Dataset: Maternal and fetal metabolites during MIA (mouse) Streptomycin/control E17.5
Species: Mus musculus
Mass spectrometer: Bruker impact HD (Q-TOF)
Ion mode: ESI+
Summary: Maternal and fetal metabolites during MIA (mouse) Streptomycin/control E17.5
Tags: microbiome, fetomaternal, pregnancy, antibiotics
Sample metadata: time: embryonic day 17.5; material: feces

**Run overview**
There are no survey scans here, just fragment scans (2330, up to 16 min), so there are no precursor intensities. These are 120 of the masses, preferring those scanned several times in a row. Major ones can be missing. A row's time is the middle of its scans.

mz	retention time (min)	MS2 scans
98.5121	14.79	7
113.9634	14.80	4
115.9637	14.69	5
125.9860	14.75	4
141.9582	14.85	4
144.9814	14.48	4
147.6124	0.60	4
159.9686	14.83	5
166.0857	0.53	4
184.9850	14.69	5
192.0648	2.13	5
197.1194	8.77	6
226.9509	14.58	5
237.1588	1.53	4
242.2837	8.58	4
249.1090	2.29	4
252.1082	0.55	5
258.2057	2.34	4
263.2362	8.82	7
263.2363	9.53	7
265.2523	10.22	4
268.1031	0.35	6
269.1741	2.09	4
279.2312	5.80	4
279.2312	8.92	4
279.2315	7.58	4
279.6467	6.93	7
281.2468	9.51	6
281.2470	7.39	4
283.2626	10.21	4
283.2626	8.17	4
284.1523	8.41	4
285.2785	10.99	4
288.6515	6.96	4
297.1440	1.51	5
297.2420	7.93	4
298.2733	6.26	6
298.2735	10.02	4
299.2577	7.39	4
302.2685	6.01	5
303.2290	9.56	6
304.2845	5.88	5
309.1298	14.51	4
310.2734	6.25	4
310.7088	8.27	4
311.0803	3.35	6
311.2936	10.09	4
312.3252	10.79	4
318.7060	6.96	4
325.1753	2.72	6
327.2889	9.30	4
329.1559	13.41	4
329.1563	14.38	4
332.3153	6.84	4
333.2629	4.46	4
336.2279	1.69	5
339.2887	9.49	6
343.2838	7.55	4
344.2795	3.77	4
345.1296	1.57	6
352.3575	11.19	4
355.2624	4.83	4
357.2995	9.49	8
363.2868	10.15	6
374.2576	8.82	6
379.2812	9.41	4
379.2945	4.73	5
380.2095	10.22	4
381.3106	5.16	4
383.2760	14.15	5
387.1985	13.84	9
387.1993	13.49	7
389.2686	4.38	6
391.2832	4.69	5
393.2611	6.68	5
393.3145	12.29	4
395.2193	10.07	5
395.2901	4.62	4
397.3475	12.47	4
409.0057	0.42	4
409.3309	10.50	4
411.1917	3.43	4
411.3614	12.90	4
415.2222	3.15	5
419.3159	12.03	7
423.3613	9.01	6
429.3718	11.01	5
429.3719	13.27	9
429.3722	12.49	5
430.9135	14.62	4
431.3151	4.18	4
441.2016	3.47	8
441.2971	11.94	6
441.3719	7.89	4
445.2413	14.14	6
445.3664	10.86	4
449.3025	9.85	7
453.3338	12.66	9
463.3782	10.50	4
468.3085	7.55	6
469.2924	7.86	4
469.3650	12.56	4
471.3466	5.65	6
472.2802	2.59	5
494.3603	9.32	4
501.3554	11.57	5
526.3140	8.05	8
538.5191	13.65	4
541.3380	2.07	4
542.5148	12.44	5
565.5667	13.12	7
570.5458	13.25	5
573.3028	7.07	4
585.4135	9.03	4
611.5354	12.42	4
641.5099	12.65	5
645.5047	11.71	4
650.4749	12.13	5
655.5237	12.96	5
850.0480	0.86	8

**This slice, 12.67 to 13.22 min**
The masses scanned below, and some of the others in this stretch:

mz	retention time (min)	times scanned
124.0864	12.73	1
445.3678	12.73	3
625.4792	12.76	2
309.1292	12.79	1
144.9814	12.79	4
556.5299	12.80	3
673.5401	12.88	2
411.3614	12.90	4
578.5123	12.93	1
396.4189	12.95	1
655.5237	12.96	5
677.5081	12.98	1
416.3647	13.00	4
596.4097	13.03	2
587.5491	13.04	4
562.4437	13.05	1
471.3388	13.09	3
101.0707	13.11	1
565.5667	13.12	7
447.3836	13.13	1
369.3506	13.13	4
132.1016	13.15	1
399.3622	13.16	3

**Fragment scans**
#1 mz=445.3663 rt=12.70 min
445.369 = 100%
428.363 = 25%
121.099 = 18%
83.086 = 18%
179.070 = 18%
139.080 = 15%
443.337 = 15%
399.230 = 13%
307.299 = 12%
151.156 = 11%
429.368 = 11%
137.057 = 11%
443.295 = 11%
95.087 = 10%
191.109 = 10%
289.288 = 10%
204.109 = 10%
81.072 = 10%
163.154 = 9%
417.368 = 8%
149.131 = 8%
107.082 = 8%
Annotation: Tentative composition C29H49O3+.

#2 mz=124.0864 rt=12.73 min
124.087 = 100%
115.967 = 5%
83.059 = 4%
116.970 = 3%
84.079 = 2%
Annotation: Tentative composition C6H10N3+. This scan alone may not settle the call.

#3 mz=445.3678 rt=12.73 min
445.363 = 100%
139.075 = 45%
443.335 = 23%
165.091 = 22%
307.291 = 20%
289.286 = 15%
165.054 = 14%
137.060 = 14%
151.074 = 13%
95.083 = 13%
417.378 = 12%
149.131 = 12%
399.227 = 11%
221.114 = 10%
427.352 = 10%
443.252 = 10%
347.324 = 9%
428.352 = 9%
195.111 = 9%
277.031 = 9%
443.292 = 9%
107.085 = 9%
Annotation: Low-mass fragments fit 165.091 C10H13O2+, 137.060 C8H9O2+, 107.085 C8H11+. No formula scored well. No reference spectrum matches.

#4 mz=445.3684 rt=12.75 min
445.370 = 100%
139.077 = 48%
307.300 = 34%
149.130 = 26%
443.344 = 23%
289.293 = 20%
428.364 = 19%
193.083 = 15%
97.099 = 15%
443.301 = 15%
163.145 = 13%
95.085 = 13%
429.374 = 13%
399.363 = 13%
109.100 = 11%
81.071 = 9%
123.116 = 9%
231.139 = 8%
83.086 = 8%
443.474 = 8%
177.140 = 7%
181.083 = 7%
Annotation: Losses from the precursor: CH2O2 to 399.363. Low-mass fragments fit 123.116 C9H15+, 109.100 C8H13+, 95.085 C7H11+, 83.086 C6H11+. No formula scored well. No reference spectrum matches.

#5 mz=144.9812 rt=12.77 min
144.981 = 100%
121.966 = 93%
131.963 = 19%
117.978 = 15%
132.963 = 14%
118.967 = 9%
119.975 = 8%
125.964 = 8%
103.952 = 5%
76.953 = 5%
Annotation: Likely inorganic or metal-containing ion.

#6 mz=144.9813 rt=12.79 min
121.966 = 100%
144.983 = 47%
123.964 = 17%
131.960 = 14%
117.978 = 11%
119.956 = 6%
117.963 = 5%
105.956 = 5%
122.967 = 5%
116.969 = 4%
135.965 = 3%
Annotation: Likely inorganic or metal-containing ion.

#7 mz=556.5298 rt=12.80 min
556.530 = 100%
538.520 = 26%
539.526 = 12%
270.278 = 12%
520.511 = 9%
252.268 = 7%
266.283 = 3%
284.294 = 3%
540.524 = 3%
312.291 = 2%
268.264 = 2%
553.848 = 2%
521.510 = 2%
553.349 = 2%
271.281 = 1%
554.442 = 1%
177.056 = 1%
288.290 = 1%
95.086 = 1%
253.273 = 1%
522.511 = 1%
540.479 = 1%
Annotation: C34H70NO4+; most likely C34H69NO4 as [M+H]+. No structure assigned. Likely class: Sphingolipids.
Fragment ions:
  556.530: C34H70NO4+ (precursor)
  538.520: C34H68NO3+ loss of H2O
  288.290: C17H38NO2+
  284.294: C18H38NO+
  270.278: C17H36NO+
  268.264: C17H34NO+
  266.283: C18H36N+
  252.268: C17H34N+
  95.086: C7H11+

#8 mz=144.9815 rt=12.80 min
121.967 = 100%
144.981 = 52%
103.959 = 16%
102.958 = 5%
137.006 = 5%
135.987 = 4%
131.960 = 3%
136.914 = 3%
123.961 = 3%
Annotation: Likely inorganic or metal-containing ion.

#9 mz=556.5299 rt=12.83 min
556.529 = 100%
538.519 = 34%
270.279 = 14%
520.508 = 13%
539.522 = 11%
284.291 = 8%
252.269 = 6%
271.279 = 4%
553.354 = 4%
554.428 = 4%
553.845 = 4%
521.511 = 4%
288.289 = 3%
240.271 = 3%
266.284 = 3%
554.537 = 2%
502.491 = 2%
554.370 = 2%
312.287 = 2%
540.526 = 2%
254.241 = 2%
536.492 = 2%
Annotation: C34H70NO4+; most likely C34H69NO4 as [M+H]+. No structure assigned. This scan alone may not settle the call.
Fragment ions:
  556.529: C34H70NO4+ (precursor)
  538.519: C34H68NO3+ loss of H2O
  520.508: C34H66NO2+ loss of 2 H2O
  312.287: C19H38NO2+
  288.289: C17H38NO2+
  270.279: C17H36NO+
  266.284: C18H36N+
  252.269: C17H34N+

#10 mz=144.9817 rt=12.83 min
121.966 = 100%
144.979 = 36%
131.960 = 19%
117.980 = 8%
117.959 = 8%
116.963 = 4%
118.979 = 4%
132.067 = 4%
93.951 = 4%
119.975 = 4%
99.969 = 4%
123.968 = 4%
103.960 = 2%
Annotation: Likely inorganic or metal-containing ion.

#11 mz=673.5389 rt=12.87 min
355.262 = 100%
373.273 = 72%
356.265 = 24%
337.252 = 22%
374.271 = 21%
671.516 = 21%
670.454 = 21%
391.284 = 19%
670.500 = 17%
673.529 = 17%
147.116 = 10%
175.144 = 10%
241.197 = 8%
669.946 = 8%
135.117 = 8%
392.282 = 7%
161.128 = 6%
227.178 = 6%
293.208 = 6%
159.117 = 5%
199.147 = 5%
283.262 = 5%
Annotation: [M+H]+ of C42H72O6; a weak lead is CCCCCCCCC=CCCCCCCCC(=O)OC1CCC2(C)C(C1)CC(O)C1C2CC(O)C2(C)C(C(C)CCC(=O)O)CCC12 or something close to it. Likely class: Steroids and steroid derivatives.
Fragment ions:
  391.284: C24H39O4+
  373.273: C24H37O3+
  355.262: C24H35O2+
  337.252: C24H33O+
  283.262: C18H35O2+
  227.178: C17H23+
  199.147: C15H19+
  159.117: C12H15+
  147.116: C11H15+
  135.117: C10H15+

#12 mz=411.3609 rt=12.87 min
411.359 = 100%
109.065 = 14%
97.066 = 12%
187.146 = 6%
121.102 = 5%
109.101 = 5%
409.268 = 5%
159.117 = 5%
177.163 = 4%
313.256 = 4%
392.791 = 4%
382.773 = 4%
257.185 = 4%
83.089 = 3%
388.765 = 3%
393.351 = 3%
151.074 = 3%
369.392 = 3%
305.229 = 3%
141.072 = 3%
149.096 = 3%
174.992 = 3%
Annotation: C29H47O+; most likely C29H46O as [M+H]+. No structure assigned.

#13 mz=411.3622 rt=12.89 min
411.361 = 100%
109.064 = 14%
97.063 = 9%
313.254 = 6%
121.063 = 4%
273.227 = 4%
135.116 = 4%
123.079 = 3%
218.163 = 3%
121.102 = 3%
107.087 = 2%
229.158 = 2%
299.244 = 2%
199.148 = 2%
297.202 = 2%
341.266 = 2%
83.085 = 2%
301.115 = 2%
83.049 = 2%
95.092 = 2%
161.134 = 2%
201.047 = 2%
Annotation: Tentative composition C29H47O+. This scan alone may not settle the call.

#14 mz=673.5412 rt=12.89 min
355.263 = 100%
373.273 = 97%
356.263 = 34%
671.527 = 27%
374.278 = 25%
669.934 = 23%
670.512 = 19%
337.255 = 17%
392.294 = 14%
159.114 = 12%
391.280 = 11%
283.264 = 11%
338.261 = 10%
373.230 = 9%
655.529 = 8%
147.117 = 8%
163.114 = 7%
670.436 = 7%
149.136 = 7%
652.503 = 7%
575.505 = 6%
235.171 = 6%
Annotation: Tentative composition C42H73O6+. Likely class: Steroids and steroid derivatives.
Fragment ions:
  655.529: C42H71O5+ loss of H2O
  575.505: C37H67O4+ loss of C5H6O2
  373.273: C24H37O3+
  355.263: C24H35O2+
  283.264: C18H35O2+
  147.117: C11H15+

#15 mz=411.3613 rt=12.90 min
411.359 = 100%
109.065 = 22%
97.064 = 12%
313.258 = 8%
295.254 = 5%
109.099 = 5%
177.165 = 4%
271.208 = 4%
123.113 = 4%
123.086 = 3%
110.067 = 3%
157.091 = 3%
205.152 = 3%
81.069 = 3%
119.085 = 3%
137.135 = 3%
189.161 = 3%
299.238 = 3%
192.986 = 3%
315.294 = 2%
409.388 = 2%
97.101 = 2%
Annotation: Tentative composition C29H47O+.

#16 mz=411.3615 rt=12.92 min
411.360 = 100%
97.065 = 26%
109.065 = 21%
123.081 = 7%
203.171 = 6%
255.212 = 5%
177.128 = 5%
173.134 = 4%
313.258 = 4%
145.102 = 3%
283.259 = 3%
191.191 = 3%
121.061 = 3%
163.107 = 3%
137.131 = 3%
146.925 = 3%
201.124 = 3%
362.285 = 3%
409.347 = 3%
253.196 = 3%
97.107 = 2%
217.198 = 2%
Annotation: C29H47O+; most likely C29H46O as [M+H]+. No structure assigned. Likely class: Steroids and steroid derivatives.
Candidates for C29H46O [M+H]+, with the chance of each:
  Stigmasta-4,22-dien-3-one, CCC(C=CC(C)C1CCC2C3CCC4=CC(=O)CCC4(C)C3CCC12C)C(C)C 14%
  C=C(CCC(C)C1CCC2C3CCC4=CC(=O)CCC4(C)C3CCC12C)C(C)(C)C 10%
  CCC(=CCC(C)C)C(C)C1CCC2C3CCC4=CC(=O)CCC4(C)C3CCC12C 7%
  C=C(C)C(C)(C)CCC(C)C1CCC2C3CCC4=CC(=O)CCC4(C)C3CCC12C 5%
  CC=C(CCC(C)C1CCC2C3CCC4=CC(=O)CCC4(C)C3CCC12C)C(C)C 4%
  none of these 60%
Fragment ions:
  411.360: C29H47O+ (precursor)
  253.196: C19H25+ loss of C10H22O
  145.102: C11H13+
  123.081: C8H11O+
  109.065: C7H9O+
  97.065: C6H9O+

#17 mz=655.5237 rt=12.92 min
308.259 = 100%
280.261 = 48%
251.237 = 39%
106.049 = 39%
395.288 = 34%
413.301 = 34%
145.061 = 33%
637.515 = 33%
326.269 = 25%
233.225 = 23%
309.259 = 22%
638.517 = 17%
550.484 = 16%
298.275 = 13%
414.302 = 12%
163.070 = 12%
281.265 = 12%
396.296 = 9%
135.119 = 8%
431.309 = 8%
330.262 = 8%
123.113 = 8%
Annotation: C37H71N2O7+; most likely C37H70N2O7 as [M+H]+. No structure assigned. Likely class: Carboxylic acids and derivatives.
Fragment ions:
  637.515: C37H69N2O6+ loss of H2O
  550.484: C34H64NO4+ loss of C3H7NO3
  431.309: C22H43N2O6+
  413.301: C22H41N2O5+
  396.296: C19H42NO7+
  395.288: C22H39N2O4+
  330.262: C18H36NO4+
  326.269: C19H36NO3+
  308.259: C19H34NO2+
  298.275: C18H36NO2+
  251.237: C17H31O+
  233.225: C17H29+
  163.070: C5H11N2O4+
  145.061: C5H9N2O3+
  106.049: C3H8NO3+

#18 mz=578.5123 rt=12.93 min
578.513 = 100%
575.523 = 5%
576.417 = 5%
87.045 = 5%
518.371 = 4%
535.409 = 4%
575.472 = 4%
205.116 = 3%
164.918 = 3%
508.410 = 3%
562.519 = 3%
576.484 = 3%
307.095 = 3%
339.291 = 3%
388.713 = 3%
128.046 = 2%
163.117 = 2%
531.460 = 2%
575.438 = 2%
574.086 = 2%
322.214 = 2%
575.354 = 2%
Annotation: The ion is C34H69NNaO4+. This ion alone may not settle the call.

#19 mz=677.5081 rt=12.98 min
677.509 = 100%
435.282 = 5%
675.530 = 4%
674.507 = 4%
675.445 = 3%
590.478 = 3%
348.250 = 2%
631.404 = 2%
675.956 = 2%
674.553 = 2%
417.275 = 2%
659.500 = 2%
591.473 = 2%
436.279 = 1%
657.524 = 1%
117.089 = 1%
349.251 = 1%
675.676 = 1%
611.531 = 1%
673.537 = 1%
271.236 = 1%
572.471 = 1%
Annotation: Elutes with scan 17, and together they fit one molecule, C37H70N2O7, as [M+H]+ there and [M+Na]+ here. The ion is then C37H70N2NaO7+.

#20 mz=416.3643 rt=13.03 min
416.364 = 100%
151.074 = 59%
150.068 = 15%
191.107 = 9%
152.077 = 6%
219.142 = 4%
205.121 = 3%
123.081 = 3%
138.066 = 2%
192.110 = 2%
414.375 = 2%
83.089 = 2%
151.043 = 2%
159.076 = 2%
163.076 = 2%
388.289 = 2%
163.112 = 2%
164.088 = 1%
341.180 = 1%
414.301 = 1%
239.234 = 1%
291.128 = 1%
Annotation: Formula candidates: C24H51NO2P+ 0.13. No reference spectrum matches.

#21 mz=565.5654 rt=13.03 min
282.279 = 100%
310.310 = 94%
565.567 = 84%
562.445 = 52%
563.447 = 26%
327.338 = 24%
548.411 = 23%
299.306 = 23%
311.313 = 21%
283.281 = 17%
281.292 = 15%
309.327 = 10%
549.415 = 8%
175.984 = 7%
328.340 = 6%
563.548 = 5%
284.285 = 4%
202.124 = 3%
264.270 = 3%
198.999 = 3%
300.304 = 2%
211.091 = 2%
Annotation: C36H73N2O2+; most likely C36H72N2O2 as [M+H]+. No structure assigned. Likely class: Fatty Acyls.
Candidates for C36H72N2O2 [M+H]+, with the chance of each:
  N-[2-(hexadecanoylamino)ethyl]octadecanamide, CCCCCCCCCCCCCCCCCC(=O)NCCNC(=O)CCCCCCCCCCCCCCC 20%
  N-[4-(hexadecanoylamino)butyl]hexadecanamide, CCCCCCCCCCCCCCCC(=O)NCCCCNC(=O)CCCCCCCCCCCCCCC 13%
  none of these 67%
Fragment ions:
  565.567: C36H73N2O2+ (precursor)
  310.310: C20H40NO+
  309.327: C20H41N2+
  299.306: C18H39N2O+
  282.279: C18H36NO+

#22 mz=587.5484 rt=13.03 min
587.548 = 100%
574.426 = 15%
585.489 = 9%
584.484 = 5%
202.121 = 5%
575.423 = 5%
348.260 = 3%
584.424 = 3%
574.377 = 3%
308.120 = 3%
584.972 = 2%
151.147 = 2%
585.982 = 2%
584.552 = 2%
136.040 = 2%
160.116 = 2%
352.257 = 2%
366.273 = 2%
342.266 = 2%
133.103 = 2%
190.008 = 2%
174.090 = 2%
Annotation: Appears at about the same time as scan 21, and together they fit one molecule, C36H72N2O2, as [M+H]+ there and [M+Na]+ here. The ion is then C36H72N2NaO2+.

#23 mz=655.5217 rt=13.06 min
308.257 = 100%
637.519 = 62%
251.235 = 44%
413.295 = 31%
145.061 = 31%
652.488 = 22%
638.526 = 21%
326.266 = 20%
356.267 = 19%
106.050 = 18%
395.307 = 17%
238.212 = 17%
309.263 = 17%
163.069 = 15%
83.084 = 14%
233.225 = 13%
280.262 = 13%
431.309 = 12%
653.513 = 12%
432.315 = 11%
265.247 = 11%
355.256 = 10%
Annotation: [M+H]+ of C37H70N2O7; a weak lead is NAGlySer 15:0/17:0, CCCCCCCCCCCCCCC(=O)OC(CCCCCCCC)CCCCCCCC(=O)NCC(=O)NC(CO)C(=O)O or something close to it.

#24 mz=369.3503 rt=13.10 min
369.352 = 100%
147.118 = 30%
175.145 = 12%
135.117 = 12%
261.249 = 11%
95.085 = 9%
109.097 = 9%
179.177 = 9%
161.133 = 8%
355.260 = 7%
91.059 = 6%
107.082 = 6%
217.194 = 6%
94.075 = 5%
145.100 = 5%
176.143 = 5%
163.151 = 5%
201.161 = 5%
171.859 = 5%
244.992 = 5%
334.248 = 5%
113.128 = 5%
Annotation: Tentative composition C27H45+.

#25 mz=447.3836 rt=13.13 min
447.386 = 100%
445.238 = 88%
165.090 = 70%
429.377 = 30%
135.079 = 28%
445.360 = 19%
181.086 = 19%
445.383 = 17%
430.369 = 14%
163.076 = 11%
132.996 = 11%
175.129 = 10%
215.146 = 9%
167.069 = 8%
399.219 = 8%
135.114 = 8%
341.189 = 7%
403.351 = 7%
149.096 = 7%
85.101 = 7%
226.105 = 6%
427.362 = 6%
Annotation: Low-mass fragments fit 149.096 C10H13O+, 85.101 C6H13+. No formula scored well. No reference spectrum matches.

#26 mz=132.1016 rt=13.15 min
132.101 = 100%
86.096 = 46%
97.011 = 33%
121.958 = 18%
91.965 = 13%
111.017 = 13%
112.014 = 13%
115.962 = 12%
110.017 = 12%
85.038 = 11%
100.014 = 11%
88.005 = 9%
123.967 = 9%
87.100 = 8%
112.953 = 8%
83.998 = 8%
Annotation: C6H14NO2+; most likely C6H13NO2 as [M+H]+. No structure assigned.

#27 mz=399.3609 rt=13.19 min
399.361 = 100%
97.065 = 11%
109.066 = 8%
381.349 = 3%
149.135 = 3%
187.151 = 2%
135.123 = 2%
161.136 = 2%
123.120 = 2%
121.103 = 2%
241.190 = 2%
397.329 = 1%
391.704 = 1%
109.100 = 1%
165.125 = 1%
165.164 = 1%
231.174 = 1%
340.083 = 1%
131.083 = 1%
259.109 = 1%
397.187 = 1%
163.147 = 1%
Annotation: The ion is C28H47O+.

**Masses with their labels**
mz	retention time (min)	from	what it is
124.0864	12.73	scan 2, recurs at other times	tentatively C6H10N3+ (perhaps background, or a peak's tail)
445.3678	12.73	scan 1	tentatively C29H49O3+
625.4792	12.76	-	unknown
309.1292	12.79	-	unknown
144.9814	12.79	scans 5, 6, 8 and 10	probably an inorganic or metal-containing ion
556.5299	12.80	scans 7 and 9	probably C34H69NO4 [M+H]+
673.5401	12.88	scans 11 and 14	tentatively CCCCCCCCC=CCCCCCCCC(=O)OC1CCC2(C)C(C1)CC(O)C1C2CC(O)C2(C)C(C(C)CCC(=O)O)CCC12 or an isomer, C42H72O6 [M+H]+
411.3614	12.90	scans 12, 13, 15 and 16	probably C29H46O [M+H]+
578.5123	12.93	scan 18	probably C34H69NNaO4+
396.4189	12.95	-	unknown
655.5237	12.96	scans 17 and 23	tentatively NAGlySer 15:0/17:0 or an isomer, C37H70N2O7 [M+H]+
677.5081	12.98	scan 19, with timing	probably [M+Na]+ of the molecule that gives 655.5237 (tentatively NAGlySer 15:0/17:0 or an isomer)
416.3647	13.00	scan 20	unknown
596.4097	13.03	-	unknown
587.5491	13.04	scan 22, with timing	probably [M+Na]+ of the molecule that gives 565.5667 (C36H72N2O2)
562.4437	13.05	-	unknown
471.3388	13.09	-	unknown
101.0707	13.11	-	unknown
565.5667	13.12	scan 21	probably C36H72N2O2 [M+H]+
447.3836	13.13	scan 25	unknown
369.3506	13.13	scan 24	tentatively C27H45+
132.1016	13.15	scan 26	probably C6H13NO2 [M+H]+
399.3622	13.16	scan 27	probably C28H47O+

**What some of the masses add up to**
- At 12.96 min, 2 masses probably come from one molecule, tentatively NAGlySer 15:0/17:0 or an isomer (C37H70N2O7): 655.5237 [M+H]+ and 677.5081 [M+Na]+.
- At 13.12 min, 2 masses probably come from one molecule, C36H72N2O2: 565.5667 [M+H]+ and 587.5491 [M+Na]+.